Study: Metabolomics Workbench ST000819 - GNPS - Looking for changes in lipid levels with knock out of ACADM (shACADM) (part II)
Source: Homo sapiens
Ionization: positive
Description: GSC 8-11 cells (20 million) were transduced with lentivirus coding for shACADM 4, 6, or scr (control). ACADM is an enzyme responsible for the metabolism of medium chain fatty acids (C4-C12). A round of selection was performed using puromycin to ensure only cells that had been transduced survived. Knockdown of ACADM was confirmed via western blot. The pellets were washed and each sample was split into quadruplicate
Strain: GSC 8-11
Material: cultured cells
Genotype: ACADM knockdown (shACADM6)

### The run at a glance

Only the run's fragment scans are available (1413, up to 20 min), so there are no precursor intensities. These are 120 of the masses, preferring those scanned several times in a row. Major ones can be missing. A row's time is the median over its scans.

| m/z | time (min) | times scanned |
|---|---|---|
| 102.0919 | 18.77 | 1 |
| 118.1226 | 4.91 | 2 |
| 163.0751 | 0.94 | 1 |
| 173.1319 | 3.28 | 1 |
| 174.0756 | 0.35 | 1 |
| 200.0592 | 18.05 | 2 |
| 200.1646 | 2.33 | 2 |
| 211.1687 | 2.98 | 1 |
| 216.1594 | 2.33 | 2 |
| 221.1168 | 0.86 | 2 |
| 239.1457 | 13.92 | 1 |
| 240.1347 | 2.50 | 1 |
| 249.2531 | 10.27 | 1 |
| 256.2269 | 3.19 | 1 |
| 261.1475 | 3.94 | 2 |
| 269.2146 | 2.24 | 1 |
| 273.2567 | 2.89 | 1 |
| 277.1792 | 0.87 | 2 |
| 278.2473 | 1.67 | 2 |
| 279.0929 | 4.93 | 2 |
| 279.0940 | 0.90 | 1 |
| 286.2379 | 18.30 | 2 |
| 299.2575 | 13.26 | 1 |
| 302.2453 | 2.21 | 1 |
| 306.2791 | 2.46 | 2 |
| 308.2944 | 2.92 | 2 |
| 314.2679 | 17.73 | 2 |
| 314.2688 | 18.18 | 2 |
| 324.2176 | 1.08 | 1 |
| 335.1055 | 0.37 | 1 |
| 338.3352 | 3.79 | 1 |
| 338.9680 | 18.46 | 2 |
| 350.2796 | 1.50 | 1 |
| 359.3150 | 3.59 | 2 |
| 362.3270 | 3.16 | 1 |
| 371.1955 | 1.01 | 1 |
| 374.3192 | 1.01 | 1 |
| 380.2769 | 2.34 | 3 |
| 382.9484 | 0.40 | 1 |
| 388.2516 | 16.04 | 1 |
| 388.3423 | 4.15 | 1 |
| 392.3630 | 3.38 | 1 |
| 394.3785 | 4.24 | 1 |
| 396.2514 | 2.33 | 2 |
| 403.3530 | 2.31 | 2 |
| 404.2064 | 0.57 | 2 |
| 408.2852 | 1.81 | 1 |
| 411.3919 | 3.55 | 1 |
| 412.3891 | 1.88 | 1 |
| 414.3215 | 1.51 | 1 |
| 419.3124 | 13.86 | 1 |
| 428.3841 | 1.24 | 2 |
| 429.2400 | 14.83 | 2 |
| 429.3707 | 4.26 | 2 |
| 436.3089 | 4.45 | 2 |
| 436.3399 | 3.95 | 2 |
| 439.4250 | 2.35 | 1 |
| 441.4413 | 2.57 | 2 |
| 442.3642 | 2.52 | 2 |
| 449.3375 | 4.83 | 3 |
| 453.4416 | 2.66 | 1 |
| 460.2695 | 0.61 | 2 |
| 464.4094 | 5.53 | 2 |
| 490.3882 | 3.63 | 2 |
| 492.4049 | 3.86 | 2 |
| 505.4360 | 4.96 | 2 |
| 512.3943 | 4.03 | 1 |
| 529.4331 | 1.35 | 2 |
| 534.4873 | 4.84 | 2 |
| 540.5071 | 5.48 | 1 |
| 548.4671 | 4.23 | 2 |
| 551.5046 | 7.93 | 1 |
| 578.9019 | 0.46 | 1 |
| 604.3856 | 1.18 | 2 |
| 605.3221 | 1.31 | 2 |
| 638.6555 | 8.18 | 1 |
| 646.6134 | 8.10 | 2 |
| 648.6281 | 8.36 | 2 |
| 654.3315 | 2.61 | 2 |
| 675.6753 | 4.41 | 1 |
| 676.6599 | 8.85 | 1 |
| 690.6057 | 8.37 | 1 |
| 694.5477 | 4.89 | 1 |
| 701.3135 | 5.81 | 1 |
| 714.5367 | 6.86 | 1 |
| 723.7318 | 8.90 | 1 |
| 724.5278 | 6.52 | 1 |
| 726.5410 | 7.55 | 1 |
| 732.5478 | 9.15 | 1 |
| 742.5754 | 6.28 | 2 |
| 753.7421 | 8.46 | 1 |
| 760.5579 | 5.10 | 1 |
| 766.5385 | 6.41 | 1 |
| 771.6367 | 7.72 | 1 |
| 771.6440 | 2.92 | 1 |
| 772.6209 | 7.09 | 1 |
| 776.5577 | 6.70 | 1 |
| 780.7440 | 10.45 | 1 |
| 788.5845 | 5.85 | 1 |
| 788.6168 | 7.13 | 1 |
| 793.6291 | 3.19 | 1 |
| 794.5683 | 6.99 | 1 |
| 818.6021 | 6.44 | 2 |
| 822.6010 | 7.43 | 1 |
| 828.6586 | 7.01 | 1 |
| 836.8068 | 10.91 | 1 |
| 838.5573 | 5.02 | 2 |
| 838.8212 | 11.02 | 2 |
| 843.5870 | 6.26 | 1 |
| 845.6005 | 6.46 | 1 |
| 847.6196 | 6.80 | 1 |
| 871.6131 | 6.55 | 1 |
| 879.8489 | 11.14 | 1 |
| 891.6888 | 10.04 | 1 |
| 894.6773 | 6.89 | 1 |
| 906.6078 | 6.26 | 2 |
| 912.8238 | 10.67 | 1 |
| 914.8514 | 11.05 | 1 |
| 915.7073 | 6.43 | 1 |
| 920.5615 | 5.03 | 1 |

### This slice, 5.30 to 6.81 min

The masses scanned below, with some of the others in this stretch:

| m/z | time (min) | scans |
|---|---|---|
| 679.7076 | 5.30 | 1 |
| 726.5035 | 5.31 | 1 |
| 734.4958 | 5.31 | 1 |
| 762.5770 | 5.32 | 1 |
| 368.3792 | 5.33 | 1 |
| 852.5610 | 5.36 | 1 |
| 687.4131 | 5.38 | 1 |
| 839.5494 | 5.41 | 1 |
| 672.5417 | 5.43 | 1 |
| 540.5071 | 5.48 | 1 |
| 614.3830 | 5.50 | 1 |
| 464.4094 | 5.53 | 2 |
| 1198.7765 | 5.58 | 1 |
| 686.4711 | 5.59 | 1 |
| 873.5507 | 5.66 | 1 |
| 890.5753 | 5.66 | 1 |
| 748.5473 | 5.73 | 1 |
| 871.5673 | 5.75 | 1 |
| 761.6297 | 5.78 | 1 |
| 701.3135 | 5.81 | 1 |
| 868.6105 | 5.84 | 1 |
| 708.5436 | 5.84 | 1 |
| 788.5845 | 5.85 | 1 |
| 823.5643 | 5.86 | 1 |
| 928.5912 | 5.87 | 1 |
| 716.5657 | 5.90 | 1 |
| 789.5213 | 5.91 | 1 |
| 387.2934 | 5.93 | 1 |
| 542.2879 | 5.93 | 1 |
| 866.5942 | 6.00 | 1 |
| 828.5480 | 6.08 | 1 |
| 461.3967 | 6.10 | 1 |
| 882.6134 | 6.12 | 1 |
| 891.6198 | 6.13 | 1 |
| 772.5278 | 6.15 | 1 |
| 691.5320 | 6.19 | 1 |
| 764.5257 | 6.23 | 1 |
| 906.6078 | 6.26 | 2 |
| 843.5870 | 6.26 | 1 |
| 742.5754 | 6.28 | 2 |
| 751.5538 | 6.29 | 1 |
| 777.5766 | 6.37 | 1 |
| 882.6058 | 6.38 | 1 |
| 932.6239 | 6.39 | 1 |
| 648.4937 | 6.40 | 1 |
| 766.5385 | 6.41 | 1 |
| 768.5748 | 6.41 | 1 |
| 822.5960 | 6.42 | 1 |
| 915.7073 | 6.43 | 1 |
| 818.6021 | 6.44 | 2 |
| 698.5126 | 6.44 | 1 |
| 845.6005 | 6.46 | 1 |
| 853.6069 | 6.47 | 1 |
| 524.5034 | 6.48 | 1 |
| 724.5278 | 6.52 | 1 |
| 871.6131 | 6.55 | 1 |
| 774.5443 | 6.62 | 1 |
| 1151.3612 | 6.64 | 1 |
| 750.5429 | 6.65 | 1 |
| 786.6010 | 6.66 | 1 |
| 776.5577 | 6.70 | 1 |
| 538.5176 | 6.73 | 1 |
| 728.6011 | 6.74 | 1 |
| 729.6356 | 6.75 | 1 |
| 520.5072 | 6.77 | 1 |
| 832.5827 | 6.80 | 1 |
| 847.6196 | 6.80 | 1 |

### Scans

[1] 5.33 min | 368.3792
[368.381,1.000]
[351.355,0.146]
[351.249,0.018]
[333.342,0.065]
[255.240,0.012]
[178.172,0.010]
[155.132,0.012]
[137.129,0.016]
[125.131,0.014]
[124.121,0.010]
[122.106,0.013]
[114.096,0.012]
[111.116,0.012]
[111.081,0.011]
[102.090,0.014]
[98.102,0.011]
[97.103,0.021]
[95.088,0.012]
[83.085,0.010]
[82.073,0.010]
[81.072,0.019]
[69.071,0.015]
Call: Tentative composition C24H48NO+. The selected precursor is its M+2 isotope peak.

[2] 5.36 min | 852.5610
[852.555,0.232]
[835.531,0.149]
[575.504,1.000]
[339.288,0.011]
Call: Ion C43H83NO13P+, likely [M+NH4]+ of C43H79O13P; structure open. Confidence 0.81. Likely class: Glycerophospholipids.
Annotated peaks:
- 852.555: precursor
- 835.531: C43H80O13P+ (NH3 lost)
- 575.504: C37H67O4+

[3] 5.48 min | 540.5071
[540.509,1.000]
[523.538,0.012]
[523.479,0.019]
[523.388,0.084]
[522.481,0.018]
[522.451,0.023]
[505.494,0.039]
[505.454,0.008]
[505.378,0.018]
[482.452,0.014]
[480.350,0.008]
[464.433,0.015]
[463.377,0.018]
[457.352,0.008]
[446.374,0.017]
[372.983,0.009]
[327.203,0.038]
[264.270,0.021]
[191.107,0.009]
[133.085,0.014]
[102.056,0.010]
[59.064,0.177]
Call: Mass differences fit NH3 to 523.479. By mass alone: 102.056 C4H8NO2+. No confident formula. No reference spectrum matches.

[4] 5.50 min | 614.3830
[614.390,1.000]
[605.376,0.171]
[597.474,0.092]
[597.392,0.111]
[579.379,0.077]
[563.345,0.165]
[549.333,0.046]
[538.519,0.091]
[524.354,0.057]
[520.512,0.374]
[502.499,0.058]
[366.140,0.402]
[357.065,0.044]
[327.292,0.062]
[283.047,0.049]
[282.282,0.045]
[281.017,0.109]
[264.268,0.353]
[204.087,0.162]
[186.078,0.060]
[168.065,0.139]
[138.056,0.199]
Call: By mass alone: 138.056 C7H8NO2+. No confident formula. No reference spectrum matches.

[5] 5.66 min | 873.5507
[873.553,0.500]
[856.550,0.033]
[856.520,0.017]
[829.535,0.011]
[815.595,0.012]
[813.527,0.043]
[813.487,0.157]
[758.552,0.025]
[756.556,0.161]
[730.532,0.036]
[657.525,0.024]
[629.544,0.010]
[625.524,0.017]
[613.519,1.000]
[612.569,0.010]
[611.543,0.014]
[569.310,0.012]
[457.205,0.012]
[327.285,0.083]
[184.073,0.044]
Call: Ion C46H82O13P+, likely [M+H]+ of C46H81O13P; structure open. Confidence 0.90. Likely class: Glycerophospholipids.
Annotated peaks:
- 873.553: precursor
- 813.527: C44H78O11P+ (C2H4O2 lost)
- 813.487: C43H74O12P+ (C3H8O lost)
- 613.519: C40H69O4+

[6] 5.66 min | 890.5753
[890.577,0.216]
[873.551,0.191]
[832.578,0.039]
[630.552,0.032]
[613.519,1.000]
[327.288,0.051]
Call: Comes out with scan 5, and the two masses fit one molecule, C46H81O13P, as [M+H]+ there and [M+NH4]+ here. PI 37:4, C46H81O13P, [M+NH4]+; phosphatidylinositol by its class-specific fragments.
Annotated peaks:
- 890.577: precursor
- 873.551: C46H82O13P+ (NH3 lost)
- 613.519: C40H69O4+
- 327.288: C20H39O3+

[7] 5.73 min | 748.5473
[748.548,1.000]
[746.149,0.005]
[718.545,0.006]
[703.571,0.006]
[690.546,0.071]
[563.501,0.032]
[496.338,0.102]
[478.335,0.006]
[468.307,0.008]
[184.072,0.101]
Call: A weak lead: PC 32:1;O, C40H78NO9P, [M+H]+. Confidence 0.56.
Annotated peaks:
- 748.548: precursor
- 690.546: C38H77NO7P+ (C2H2O2 lost)
- 563.501: C36H67O4+ (C4H12NO5P lost)
- 496.338: C24H51NO7P+
- 468.307: C22H47NO7P+

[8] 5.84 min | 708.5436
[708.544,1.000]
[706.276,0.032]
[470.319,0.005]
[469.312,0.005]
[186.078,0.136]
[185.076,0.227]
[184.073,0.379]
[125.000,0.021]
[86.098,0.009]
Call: Probably PC 30:0, C38H76NO8P, as [M+H]+. The selected precursor is its M+2 isotope peak. Confidence 0.83.

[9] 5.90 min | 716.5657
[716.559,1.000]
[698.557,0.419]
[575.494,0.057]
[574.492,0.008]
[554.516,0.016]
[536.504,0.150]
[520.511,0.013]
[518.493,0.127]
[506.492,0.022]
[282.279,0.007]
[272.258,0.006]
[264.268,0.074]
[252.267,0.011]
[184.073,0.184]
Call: Mass differences fit H2O to 698.557, C6H12O6 to 536.504. No confident formula. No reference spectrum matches.

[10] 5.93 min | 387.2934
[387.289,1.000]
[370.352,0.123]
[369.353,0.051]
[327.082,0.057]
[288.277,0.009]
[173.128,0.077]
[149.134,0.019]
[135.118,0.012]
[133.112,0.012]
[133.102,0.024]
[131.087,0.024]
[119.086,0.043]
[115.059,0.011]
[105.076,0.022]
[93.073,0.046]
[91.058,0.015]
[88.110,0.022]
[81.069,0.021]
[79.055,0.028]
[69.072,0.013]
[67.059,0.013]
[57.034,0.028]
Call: By mass alone: 135.118 C10H15+, 119.086 C9H11+, 81.069 C6H9+, 57.034 C3H5O+. No confident formula. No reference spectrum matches.

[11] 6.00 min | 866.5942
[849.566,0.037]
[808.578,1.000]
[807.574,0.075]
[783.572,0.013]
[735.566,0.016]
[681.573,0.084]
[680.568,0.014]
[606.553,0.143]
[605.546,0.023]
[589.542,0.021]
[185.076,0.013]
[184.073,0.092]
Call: The ion is C48H85NO10P+.

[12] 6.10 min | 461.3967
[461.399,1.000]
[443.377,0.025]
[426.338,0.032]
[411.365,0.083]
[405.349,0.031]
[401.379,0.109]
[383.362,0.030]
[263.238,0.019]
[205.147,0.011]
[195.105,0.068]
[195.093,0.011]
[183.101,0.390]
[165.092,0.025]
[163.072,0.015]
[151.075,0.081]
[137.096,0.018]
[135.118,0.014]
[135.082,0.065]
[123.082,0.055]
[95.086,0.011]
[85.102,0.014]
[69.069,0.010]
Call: By mass alone: 165.092 C10H13O2+. Candidate ion formulas, none certain: C30H53O3+ 0.40. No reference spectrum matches.

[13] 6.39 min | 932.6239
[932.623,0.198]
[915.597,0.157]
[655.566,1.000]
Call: Ion C49H91NO13P+, likely [M+NH4]+ of C49H87O13P; structure open. Confidence 1.00. Likely class: Glycerophospholipids.
Annotated peaks:
- 932.623: precursor
- 915.597: C49H88O13P+ (NH3 lost)
- 655.566: C43H75O4+

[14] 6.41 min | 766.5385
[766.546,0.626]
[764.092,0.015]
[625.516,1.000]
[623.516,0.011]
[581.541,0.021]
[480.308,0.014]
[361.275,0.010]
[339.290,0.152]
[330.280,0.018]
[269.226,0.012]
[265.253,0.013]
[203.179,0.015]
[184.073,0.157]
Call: The ion is best explained as C43H77NO8P+.
Annotated peaks:
- 766.546: precursor
- 339.290: C21H39O3+
- 184.073: C5H15NO4P+

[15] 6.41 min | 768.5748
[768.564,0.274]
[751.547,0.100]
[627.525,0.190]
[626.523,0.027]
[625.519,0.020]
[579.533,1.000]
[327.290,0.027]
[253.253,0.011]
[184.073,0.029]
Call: Level 3: PG 34:0 | C40H79O10P | [M+NH4]+.
Annotated peaks:
- 751.547: C40H80O10P+ (NH3 lost)
- 579.533: C37H71O4+

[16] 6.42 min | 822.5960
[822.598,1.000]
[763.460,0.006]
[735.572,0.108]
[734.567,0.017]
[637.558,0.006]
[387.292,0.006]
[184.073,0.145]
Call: The ion is C47H85NO8P+. Confidence 0.91. Likely class: Glycerophospholipids.
Annotated peaks:
- 822.598: precursor
- 637.558: C43H73O3+ (C4H12NO5P lost)
- 184.073: C5H15NO4P+

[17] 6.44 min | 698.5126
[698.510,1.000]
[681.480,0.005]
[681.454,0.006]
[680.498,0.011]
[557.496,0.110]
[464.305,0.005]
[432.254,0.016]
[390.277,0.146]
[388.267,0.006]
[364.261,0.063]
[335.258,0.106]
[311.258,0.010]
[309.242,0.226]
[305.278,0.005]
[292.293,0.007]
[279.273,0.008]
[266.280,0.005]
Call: Ion C39H73NO7P+, likely [M+H]+ of C39H72NO7P; structure open. Confidence 0.95. Likely class: Glycerophospholipids.
Annotated peaks:
- 698.510: precursor
- 680.498: C39H71NO6P+ (H2O lost)
- 557.496: C37H65O3+ (C2H8NO4P lost)
- 432.254: C21H39NO6P+
- 390.277: C20H41NO4P+
- 364.261: C18H39NO4P+
- 335.258: C21H35O3+
- 311.258: C19H35O3+
- 309.242: C19H33O3+

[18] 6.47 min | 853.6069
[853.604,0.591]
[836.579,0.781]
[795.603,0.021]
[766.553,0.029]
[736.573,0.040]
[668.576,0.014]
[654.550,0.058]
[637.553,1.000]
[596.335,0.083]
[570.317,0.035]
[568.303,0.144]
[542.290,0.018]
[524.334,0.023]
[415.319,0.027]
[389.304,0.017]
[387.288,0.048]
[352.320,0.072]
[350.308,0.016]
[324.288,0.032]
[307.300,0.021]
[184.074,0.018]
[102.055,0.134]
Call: Mass differences fit NH3 to 836.579. By mass alone: 102.055 C4H8NO2+. No confident formula. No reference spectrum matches.

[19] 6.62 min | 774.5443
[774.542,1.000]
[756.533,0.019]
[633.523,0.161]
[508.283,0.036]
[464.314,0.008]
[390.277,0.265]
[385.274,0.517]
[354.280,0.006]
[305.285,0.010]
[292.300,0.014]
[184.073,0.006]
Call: Ion C45H77NO7P+, likely [M+H]+ of C45H76NO7P; structure open. Confidence 1.00. Likely class: Glycerophospholipids.
Annotated peaks:
- 774.542: precursor
- 508.283: C27H43NO6P+
- 390.277: C20H41NO4P+
- 385.274: C25H37O3+

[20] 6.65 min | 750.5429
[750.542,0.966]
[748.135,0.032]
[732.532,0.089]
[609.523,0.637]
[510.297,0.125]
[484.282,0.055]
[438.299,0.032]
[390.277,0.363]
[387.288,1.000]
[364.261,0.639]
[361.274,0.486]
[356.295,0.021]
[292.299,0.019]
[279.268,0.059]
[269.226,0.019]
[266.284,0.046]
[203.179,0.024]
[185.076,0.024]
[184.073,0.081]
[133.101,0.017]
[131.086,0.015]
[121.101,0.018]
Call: The ion is C43H77NO7P+. Confidence 1.00. Likely class: Glycerophospholipids.
Annotated peaks:
- 750.542: precursor
- 732.532: C43H75NO6P+ (H2O lost)
- 609.523: C41H69O3+ (C2H8NO4P lost)
- 510.297: C27H45NO6P+
- 484.282: C25H43NO6P+
- 390.277: C20H41NO4P+
- 387.288: C25H39O3+
- 364.261: C18H39NO4P+
- 361.274: C23H37O3+
- 279.268: C19H35O+
- 266.284: C18H36N+
- 184.073: C5H15NO4P+

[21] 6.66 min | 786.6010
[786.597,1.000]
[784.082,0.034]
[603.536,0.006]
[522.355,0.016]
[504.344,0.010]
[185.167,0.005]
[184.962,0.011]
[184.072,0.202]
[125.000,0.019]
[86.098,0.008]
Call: Lipid: PC 36:2 (C44H84NO8P, [M+H]+). Sum composition; the individual chains are not resolved.
Annotated peaks:
- 786.597: precursor
- 522.355: C26H53NO7P+
- 504.344: C26H51NO6P+
- 184.072: C5H15NO4P+
- 125.000: C2H6O4P+

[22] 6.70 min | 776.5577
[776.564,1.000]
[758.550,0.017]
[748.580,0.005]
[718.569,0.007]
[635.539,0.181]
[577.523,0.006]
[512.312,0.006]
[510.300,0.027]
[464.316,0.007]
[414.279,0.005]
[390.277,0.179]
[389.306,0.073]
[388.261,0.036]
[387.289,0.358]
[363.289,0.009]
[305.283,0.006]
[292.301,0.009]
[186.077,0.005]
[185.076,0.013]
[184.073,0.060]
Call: The ion is C45H79NO7P+. Confidence 0.99. Likely class: Glycerophospholipids.
Annotated peaks:
- 776.564: precursor
- 758.550: C45H77NO6P+ (H2O lost)
- 635.539: C43H71O3+ (C2H8NO4P lost)
- 510.300: C27H45NO6P+
- 389.306: C25H41O3+
- 388.261: C20H39NO4P+
- 387.289: C25H39O3+
- 184.073: C5H15NO4P+

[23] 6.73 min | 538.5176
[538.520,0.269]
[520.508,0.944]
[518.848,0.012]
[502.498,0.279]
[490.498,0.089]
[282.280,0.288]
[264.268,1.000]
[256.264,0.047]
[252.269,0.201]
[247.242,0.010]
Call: [M+H]+ of Cer 18:1;O2/16:0, C34H67NO3 (rule-based lipid annotation).
Annotated peaks:
- 538.520: precursor
- 520.508: C34H66NO2+ (H2O lost)
- 502.498: C34H64NO+ (2 H2O lost)
- 490.498: C33H64NO+ (CH4O2 lost)
- 282.280: C18H36NO+
- 264.268: C18H34N+
- 256.264: C16H34NO+
- 252.269: C17H34N+

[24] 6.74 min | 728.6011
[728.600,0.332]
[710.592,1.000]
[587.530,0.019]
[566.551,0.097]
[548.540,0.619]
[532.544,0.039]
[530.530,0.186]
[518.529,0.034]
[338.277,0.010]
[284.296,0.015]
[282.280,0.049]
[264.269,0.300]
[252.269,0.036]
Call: Ion C42H82NO8+, likely [M+H]+ of C42H81NO8; structure open. Confidence 0.99. Likely class: Sphingolipids.
Annotated peaks:
- 728.600: precursor
- 710.592: C42H80NO7+ (H2O lost)
- 566.551: C36H72NO3+ (C6H10O5 lost)
- 548.540: C36H70NO2+ (C6H12O6 lost)
- 530.530: C36H68NO+ (C6H14O7 lost)
- 282.280: C18H36NO+
- 264.269: C18H34N+

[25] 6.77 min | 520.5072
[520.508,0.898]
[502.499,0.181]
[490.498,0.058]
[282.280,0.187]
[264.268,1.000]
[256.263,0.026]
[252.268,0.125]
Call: Comes out with scan 23, and the two masses fit one molecule, C34H67NO3, as [M+H]+ there and [M+H-H2O]+ here. The ion is then C34H66NO2+.
Annotated peaks:
- 520.508: precursor
- 502.499: C34H64NO+ (H2O lost)
- 490.498: C33H64NO+ (CH2O lost)
- 282.280: C18H36NO+
- 264.268: C18H34N+
- 252.268: C17H34N+

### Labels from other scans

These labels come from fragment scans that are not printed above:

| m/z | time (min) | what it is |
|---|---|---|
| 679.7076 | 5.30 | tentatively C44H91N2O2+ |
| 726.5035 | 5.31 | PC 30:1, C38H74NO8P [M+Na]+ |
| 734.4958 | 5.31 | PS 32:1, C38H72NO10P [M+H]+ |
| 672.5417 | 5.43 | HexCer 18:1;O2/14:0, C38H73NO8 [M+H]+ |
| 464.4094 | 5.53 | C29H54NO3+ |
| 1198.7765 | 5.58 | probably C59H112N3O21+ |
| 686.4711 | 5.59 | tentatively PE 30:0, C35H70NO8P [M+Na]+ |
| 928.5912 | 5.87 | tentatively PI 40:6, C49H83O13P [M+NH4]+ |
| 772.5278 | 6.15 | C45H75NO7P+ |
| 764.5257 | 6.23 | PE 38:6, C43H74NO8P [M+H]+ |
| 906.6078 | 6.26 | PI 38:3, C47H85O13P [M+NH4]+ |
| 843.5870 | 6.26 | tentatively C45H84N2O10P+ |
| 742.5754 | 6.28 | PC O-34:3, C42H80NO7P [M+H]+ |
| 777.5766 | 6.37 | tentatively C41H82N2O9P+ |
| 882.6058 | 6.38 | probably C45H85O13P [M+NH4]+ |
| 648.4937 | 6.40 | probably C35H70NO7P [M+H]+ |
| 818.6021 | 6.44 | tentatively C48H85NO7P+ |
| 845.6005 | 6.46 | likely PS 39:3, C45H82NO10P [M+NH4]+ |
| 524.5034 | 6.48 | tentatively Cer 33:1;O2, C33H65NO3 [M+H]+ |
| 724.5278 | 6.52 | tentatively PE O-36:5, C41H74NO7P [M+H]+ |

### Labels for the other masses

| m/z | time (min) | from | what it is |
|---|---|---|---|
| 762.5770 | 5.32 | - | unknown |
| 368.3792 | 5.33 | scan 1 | perhaps an isotope peak of C24H48NO+ |
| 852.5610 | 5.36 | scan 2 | probably C43H79O13P [M+NH4]+ |
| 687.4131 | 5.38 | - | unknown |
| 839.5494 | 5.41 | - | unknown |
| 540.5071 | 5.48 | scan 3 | unknown |
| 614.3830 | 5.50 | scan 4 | unknown |
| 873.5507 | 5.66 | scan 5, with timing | probably [M+H]+ of the molecule that gives 890.5753 (PI 37:4) |
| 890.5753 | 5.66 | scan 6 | PI 37:4, C46H81O13P [M+NH4]+ |
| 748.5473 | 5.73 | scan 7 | tentatively PC 32:1;O, C40H78NO9P [M+H]+ |
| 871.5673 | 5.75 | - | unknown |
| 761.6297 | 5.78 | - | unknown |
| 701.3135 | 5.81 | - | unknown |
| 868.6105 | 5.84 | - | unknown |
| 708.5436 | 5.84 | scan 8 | perhaps an isotope peak of C38H77NO8P+ |
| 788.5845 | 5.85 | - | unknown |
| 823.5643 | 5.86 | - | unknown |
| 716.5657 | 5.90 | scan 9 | unknown |
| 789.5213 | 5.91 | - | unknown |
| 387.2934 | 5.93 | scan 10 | unknown |
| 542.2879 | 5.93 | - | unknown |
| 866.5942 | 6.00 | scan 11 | probably C48H85NO10P+ |
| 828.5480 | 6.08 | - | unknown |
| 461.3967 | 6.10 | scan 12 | unknown |
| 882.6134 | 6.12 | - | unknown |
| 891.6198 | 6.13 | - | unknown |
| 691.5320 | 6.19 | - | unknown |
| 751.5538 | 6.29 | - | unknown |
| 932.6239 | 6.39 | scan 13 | probably C49H87O13P [M+NH4]+ |
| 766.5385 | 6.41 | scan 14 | C43H77NO8P+ |
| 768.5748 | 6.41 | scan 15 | PG 34:0 or its isomer BMP, C40H79O10P [M+NH4]+ |
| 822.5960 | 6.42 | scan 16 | C47H85NO8P+ |
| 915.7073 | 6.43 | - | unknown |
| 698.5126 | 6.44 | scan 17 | probably C39H72NO7P [M+H]+ |
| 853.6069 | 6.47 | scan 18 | unknown |
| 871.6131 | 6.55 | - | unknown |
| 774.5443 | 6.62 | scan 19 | probably C45H76NO7P [M+H]+ |
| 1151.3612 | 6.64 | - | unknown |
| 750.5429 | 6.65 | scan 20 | C43H77NO7P+ |
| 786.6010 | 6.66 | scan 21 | PC 36:2, C44H84NO8P [M+H]+ |
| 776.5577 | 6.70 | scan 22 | C45H79NO7P+ |
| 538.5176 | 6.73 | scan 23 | Cer 18:1;O2/16:0, C34H67NO3 [M+H]+ |
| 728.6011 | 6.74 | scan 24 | probably C42H81NO8 [M+H]+ |
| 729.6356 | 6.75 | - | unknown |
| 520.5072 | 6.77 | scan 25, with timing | probably [M+H-H2O]+ of the molecule that gives 538.5176 (Cer 18:1;O2/16:0) |
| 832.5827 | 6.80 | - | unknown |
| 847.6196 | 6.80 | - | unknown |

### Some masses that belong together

- At 5.66 min, 2 masses probably come from one molecule, PI 37:4 (C46H81O13P): 890.5753 [M+NH4]+ and 873.5507 [M+H]+.
- At 6.73 min, 2 masses probably come from one molecule, Cer 18:1;O2/16:0 (C34H67NO3): 538.5176 [M+H]+ and 520.5072 [M+H-H2O]+.